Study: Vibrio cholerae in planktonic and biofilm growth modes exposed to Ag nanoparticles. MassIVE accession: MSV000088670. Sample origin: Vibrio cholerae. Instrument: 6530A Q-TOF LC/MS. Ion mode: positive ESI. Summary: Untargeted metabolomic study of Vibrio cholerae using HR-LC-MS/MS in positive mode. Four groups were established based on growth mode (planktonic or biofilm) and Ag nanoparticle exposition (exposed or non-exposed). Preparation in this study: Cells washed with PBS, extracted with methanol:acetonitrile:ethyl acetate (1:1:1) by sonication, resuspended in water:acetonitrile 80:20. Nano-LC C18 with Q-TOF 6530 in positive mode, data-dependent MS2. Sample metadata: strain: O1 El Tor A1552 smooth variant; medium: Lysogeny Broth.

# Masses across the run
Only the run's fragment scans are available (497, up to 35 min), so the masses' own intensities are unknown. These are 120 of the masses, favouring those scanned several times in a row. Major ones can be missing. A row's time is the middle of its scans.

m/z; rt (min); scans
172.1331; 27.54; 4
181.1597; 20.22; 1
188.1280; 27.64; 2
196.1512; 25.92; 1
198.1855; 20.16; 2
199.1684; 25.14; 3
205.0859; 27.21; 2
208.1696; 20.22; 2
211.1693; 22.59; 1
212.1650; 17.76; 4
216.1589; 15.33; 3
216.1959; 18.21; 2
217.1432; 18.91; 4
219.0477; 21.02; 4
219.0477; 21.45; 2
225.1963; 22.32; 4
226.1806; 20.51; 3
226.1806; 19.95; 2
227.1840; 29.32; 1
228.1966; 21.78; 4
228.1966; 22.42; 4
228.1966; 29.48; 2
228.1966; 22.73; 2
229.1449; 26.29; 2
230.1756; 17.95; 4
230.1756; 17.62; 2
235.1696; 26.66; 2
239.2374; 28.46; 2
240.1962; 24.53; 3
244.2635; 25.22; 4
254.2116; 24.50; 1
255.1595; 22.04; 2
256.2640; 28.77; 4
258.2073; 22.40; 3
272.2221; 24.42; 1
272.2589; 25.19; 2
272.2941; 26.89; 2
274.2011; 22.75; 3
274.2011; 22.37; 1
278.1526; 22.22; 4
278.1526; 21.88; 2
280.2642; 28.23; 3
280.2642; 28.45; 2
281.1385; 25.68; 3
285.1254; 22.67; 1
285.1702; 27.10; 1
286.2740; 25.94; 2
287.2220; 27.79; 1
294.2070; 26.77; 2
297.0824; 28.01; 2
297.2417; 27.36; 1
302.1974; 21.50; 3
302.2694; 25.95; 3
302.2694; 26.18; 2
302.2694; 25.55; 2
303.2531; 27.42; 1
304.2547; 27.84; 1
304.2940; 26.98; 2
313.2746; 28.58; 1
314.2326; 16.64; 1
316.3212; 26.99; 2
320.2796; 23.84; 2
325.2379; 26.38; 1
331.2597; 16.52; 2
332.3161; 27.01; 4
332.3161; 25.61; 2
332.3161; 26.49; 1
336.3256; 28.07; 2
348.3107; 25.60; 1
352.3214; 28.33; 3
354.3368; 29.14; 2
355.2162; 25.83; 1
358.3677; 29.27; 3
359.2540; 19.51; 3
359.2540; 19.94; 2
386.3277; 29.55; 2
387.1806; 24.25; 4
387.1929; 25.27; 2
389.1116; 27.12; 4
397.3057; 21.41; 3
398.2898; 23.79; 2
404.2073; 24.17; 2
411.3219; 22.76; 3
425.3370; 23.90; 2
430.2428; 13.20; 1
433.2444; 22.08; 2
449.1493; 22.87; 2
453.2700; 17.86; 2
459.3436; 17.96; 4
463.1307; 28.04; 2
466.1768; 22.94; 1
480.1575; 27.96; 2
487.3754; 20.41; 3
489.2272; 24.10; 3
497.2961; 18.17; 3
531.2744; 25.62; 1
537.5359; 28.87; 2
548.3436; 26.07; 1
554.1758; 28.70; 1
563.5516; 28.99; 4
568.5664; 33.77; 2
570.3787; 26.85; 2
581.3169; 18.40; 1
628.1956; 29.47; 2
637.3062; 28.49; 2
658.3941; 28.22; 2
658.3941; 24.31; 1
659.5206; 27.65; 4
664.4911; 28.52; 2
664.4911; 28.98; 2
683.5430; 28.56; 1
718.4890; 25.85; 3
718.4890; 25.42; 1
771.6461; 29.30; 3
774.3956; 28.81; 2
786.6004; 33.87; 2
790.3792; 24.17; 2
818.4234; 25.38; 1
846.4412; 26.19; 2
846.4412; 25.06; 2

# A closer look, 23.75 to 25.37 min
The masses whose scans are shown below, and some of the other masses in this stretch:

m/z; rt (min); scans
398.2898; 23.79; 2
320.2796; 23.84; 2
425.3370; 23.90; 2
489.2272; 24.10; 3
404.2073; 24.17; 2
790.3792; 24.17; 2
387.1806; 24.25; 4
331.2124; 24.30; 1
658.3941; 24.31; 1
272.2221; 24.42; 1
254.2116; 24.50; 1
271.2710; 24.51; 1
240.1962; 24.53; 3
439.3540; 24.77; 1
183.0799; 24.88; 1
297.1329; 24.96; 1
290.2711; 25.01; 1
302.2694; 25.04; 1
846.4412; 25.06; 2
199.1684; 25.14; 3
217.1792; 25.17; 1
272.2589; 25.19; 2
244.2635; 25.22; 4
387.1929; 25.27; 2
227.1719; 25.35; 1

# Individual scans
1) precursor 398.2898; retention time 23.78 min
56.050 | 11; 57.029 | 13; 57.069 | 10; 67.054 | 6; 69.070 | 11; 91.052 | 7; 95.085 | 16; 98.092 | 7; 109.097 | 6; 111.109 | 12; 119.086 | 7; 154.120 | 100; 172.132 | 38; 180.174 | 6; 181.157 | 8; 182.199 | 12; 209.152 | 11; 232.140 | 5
Composition C22H40NO5+; not identified further. A better scan would help confirm this. Much of the strong signal is not assigned to this ion.

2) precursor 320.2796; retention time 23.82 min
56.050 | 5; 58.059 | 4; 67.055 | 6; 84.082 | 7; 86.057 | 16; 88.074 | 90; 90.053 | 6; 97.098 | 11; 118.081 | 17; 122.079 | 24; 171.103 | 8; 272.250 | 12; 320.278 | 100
Composition C17H38NO4+; not identified further. Estimated probability 0.92.
Peak formulas, by exact mass: 320.278 = precursor | 90.053 = C3H8NO2+ | 88.074 = C4H10NO+ | 84.082 = C5H10N+ | 67.055 = C5H7+ | 56.050 = C3H6N+
Possible structures for C17H37NO4 [M+H]+ (probability): [O-][N+](CCO)(CCO)CCCCCCCCCCCCCO (in silico) (0.06) | CCCCCCCCCCCC(O)C[N+]([O-])(CCO)CCO (in silico) (0.05) | CCCCCCCCCCC(O)CC[N+]([O-])(CCO)CCO (in silico) (0.03) | other (0.86)

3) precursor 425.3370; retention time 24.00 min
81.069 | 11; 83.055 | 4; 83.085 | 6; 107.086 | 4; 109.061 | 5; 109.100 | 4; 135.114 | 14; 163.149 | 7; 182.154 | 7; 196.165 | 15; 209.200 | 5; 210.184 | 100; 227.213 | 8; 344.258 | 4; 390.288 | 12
Tentative composition C24H45N2O4+. A better scan would help confirm this. Estimated probability 0.87.
Peak formulas, by exact mass: 344.258 = C22H34NO2+ | 210.184 = C13H24NO+ | 209.200 = C13H25N2+ | 182.154 = C11H20NO+ | 135.114 = C5H15N2O2+ | 109.100 = C8H13+ | 109.061 = C2H9N2O3+ | 107.086 = C8H11+ | 83.085 = C6H11+ | 81.069 = C6H9+

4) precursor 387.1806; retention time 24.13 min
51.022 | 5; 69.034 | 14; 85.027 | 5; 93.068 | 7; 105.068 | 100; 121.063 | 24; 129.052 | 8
Ion C22H27O6+, likely [M+H]+ of C22H26O6; structure open. Estimated probability 0.71.
Peak formulas, by exact mass: 121.063 = C8H9O+ | 105.068 = C8H9+ | 85.027 = C4H5O2+ | 69.034 = C4H5O+ | 51.022 = C4H3+
Possible structures for C22H26O6 [M+H]+ (probability): Cc1ccc(C2OC3COC(c4ccc(C)cc4)OC3C(C(O)CO)O2)cc1 (0.34) | Cc1ccccc1C1(C)OC2COC(c3ccccc3)OC2C(C(O)CO)O1 (0.11) | Cc1ccc(C2OCC(C(O)C(O)C3COC(c4ccc(C)cc4)O3)O2)cc1 (0.06) | CC1(c2ccccc2)OC2COC(C)(c3ccccc3)OC2C(C(O)CO)O1 (0.05) | Cc1ccc(C2OCC(C3OC(c4ccc(C)cc4)OC3C(O)CO)O2)cc1 (0.04) | other (0.40)

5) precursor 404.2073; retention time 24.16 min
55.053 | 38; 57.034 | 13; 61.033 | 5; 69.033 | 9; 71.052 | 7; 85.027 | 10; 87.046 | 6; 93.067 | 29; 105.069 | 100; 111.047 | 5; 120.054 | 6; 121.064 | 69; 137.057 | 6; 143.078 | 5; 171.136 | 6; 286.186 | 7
Ion C22H30NO6+, likely [M+NH4]+ of C22H26O6; structure open. Estimated probability 0.92.
Peak formulas, by exact mass: 171.136 = C10H19O2+ | 121.064 = C8H9O+ | 105.069 = C8H9+ | 85.027 = C4H5O2+ | 69.033 = C4H5O+ | 57.034 = C3H5O+ | 55.053 = C4H7+
Possible structures for C22H26O6 [M+NH4]+ (probability): Cc1ccc(C2OC3COC(c4ccc(C)cc4)OC3C(C(O)CO)O2)cc1 (0.47) | Cc1ccc(C2OCC(C(O)C(O)C3COC(c4ccc(C)cc4)O3)O2)cc1 (0.09) | Cc1ccccc1C1OC2COC(c3ccccc3C)OC2C(C(O)CO)O1 (0.04) | Cc1ccc(C2OCC(C3OC(c4ccc(C)cc4)OC3C(O)CO)O2)cc1 (0.03) | other (0.37)

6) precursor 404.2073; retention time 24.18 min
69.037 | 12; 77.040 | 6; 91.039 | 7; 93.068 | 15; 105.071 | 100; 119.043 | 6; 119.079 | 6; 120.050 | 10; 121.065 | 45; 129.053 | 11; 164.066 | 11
Ion C22H30NO6+, likely [M+NH4]+ of C22H26O6; structure open. Estimated probability 0.94.
Peak formulas, by exact mass: 129.053 = C6H9O3+ | 121.065 = C8H9O+ | 105.071 = C8H9+ | 91.039 = C3H7O3+ | 77.040 = C6H5+
Possible structures for C22H26O6 [M+NH4]+ (probability): Cc1ccc(C2OC3COC(c4ccc(C)cc4)OC3C(C(O)CO)O2)cc1 (0.47) | Cc1ccc(C2OCC(C(O)C(O)C3COC(c4ccc(C)cc4)O3)O2)cc1 (0.09) | Cc1ccccc1C1OC2COC(c3ccccc3C)OC2C(C(O)CO)O1 (0.04) | Cc1ccc(C2OCC(C3OC(c4ccc(C)cc4)OC3C(O)CO)O2)cc1 (0.03) | other (0.37)

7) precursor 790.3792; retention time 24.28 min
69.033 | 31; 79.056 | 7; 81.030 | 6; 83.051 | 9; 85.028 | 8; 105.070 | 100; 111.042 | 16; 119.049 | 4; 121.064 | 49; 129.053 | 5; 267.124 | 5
Elutes with scan 4, and together they fit one molecule, C22H26O6, as [M+H]+ there and [2M+NH4]+ here. The ion is then C44H56NO12+.
Peak formulas, by exact mass: 129.053 = C6H9O3+ | 121.064 = C8H9O+ | 119.049 = C8H7O+ | 105.070 = C8H9+ | 85.028 = C4H5O2+ | 69.033 = C4H5O+

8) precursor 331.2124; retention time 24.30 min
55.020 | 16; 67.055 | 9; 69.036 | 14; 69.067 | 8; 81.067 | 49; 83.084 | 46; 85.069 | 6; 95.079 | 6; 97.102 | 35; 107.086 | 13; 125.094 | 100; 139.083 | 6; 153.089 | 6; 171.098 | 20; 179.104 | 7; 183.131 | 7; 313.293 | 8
Ion C17H31O6+, likely [M+H]+ of C17H30O6; structure open. A better scan would help confirm this. Estimated probability 0.71.
Peak formulas, by exact mass: 153.089 = C9H13O2+ | 125.094 = C8H13O+ | 107.086 = C8H11+ | 83.084 = C6H11+ | 67.055 = C5H7+

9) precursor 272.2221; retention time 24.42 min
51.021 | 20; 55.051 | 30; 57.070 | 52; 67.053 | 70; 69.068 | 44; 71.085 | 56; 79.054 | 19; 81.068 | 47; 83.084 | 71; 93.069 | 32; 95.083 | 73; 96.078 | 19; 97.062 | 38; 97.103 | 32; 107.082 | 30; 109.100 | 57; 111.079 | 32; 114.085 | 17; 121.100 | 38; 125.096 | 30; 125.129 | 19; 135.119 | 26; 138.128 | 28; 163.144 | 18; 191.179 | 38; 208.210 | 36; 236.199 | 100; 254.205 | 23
Composition C15H30NO3+; not identified further. A better scan would help confirm this. Estimated probability 0.97.
Peak formulas, by exact mass: 236.199 = C15H26NO+ (2 H2O lost) | 191.179 = C14H23+ | 138.128 = C9H16N+ | 125.096 = C8H13O+ | 121.100 = C9H13+ | 111.079 = C7H11O+ | 109.100 = C8H13+ | 93.069 = C7H9+ | 83.084 = C6H11+ | 79.054 = C6H7+ | 71.085 = C5H11+ | 67.053 = C5H7+ | 57.070 = C4H9+ | 51.021 = C4H3+

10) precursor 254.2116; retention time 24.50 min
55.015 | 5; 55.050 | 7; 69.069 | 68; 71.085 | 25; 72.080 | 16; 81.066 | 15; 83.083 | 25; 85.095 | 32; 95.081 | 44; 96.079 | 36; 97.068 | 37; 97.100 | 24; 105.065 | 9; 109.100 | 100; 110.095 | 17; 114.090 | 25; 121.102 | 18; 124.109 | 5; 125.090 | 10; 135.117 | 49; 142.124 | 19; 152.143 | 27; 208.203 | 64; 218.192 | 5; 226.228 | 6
Composition C15H28NO2+; not identified further. Estimated probability 0.97.
Peak formulas, by exact mass: 152.143 = C10H18N+ | 135.117 = C10H15+ | 121.102 = C9H13+ | 114.090 = C6H12NO+ | 110.095 = C7H12N+ | 109.100 = C8H13+ | 97.100 = C7H13+ | 96.079 = C6H10N+ | 72.080 = C4H10N+ | 71.085 = C5H11+ | 69.069 = C5H9+

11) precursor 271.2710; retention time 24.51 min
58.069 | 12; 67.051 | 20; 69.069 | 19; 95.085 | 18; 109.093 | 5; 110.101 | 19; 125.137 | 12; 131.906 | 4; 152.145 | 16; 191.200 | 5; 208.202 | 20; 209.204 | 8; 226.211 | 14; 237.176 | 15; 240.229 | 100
Neutral losses: C2H7N to 226.211. Low-mass fragments fit 69.069 C5H9+.

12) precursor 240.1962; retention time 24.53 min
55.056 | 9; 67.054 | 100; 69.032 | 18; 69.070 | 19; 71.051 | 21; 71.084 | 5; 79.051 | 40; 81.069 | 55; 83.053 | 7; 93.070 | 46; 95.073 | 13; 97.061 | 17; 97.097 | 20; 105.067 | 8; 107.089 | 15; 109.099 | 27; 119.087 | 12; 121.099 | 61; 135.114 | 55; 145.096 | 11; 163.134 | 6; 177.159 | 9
Tentative composition C14H26NO2+. Estimated probability 0.86.
Peak formulas, by exact mass: 121.099 = C9H13+ | 119.087 = C9H11+ | 93.070 = C7H9+ | 81.069 = C6H9+ | 71.084 = C5H11+ | 69.070 = C5H9+ | 69.032 = C4H5O+ | 67.054 = C5H7+ | 55.056 = C4H7+

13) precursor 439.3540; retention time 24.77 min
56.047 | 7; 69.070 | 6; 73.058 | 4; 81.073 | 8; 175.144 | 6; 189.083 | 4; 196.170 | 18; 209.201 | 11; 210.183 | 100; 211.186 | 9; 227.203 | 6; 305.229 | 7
Tentative composition C25H47N2O4+. Estimated probability 0.61.
Peak formulas, by exact mass: 210.183 = C13H24NO+ | 209.201 = C13H25N2+ | 196.170 = C12H22NO+ | 175.144 = C8H19N2O2+ | 69.070 = C5H9+

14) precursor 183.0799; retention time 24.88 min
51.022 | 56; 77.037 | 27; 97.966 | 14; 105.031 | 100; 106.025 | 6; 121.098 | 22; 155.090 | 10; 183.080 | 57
Tentatively Benzophenone, O=C(c1ccccc1)c1ccccc1 (C13H10O, [M+H]+).

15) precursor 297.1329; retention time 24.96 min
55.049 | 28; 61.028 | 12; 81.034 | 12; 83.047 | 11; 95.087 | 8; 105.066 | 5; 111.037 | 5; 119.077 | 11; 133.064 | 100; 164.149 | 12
Low-mass fragments fit 81.034 C5H5O+, 61.028 C2H5O2+.

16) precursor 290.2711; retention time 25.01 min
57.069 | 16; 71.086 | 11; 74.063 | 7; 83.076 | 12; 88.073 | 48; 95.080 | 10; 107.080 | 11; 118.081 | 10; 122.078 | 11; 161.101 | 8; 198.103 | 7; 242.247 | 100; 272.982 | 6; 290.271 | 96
Low-mass fragments fit 71.086 C5H11+, 57.069 C4H9+.

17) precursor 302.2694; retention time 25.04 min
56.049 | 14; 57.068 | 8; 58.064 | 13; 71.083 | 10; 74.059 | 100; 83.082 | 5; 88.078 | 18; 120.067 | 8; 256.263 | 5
Ion C17H36NO3+, likely [M+H]+ of C17H35NO3; structure open. Estimated probability 0.94. Likely class: Carboxylic acids and derivatives.
Peak formulas, by exact mass: 256.263 = C16H34NO+ (CH2O2 lost) | 74.059 = C3H8NO+ | 58.064 = C3H8N+ | 56.049 = C3H6N+

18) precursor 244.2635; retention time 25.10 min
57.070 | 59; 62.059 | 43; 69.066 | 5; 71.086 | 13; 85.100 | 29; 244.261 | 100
Ion C15H34NO+, likely [M+H]+ of C15H33NO; structure open. Estimated probability 0.99.
Peak formulas, by exact mass: 244.261 = precursor | 85.100 = C6H13+ | 71.086 = C5H11+ | 62.059 = C2H8NO+ | 57.070 = C4H9+
Possible structures for C15H33NO [M+H]+ (probability): 2-(tridecan-2-ylamino)ethanol, CCCCCCCCCCCC(C)NCCO (0.16) | other (0.84)

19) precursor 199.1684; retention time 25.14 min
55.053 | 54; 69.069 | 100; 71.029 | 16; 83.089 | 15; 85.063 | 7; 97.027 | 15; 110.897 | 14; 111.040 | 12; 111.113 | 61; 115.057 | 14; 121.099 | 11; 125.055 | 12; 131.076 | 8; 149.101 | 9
Composition C12H23O2+; not identified further. A better scan would help confirm this.

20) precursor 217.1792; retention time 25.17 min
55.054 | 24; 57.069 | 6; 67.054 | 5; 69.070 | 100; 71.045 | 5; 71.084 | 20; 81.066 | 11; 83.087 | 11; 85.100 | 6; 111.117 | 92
Ion C12H25O3+, likely [M+H]+ of C12H24O3; structure open. Estimated probability 0.93.
Peak formulas, by exact mass: 111.117 = C8H15+ | 85.100 = C6H13+ | 71.084 = C5H11+ | 69.070 = C5H9+ | 67.054 = C5H7+ | 57.069 = C4H9+ | 55.054 = C4H7+
Possible structures for C12H24O3 [M+H]+ (probability): CC(C)C(=O)OCC(C)(C)C(O)C(C)C (0.28) | (1-hydroxy-2,2,4-trimethylpentan-3-yl) 2-methylpropanoate, CC(C)C(=O)OC(C(C)C)C(C)(C)CO (0.07) | 3-hydroxy-2,4,4-trimethylpentyl 2-methylpropanoate, CC(C)C(=O)OCC(C)C(O)C(C)(C)C (0.03) | CC(C)C(=O)OC(C(C)CO)C(C)(C)C (0.03) | other (0.59)

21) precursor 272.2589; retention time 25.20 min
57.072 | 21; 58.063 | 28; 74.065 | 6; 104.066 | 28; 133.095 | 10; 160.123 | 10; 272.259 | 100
Composition C16H34NO2+; not identified further. A better scan would help confirm this.

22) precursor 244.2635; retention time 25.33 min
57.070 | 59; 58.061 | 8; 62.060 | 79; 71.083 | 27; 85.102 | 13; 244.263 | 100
Ion C15H34NO+, likely [M+H]+ of C15H33NO; structure open. Estimated probability 0.99.
Peak formulas, by exact mass: 244.263 = precursor | 85.102 = C6H13+ | 62.060 = C2H8NO+ | 57.070 = C4H9+
Possible structures for C15H33NO [M+H]+ (probability): 2-(tridecan-2-ylamino)ethanol, CCCCCCCCCCCC(C)NCCO (0.16) | other (0.84)

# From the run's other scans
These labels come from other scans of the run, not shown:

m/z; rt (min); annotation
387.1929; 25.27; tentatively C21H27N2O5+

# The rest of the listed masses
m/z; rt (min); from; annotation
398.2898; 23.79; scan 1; probably C22H40NO5+ (the spectrum may be mixed)
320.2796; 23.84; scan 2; C17H38NO4+
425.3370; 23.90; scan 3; tentatively C24H45N2O4+
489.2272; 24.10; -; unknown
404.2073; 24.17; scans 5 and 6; probably C22H26O6 [M+NH4]+
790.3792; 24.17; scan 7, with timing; probably [2M+NH4]+ of the molecule that gives 387.1806 (C22H26O6)
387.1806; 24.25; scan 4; probably C22H26O6 [M+H]+
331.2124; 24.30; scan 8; probably C17H30O6 [M+H]+
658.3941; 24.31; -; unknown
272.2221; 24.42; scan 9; probably C15H30NO3+
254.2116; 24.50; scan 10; C15H28NO2+
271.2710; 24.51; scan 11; unknown
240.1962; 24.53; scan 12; tentatively C14H26NO2+
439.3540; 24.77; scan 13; tentatively C25H47N2O4+
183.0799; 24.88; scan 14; tentatively Benzophenone, C13H10O [M+H]+, usually a lab contaminant
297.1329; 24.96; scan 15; unknown
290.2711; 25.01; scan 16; unknown
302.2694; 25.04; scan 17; probably C17H35NO3 [M+H]+
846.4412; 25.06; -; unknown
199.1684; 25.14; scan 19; probably C12H23O2+
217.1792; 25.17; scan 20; probably C12H24O3 [M+H]+
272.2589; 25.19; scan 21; probably C16H34NO2+
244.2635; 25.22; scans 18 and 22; probably C15H33NO [M+H]+
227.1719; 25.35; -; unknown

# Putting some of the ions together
- At 24.25 min, 2 masses probably come from one molecule, C22H26O6: 387.1806 [M+H]+ and 790.3792 [2M+NH4]+.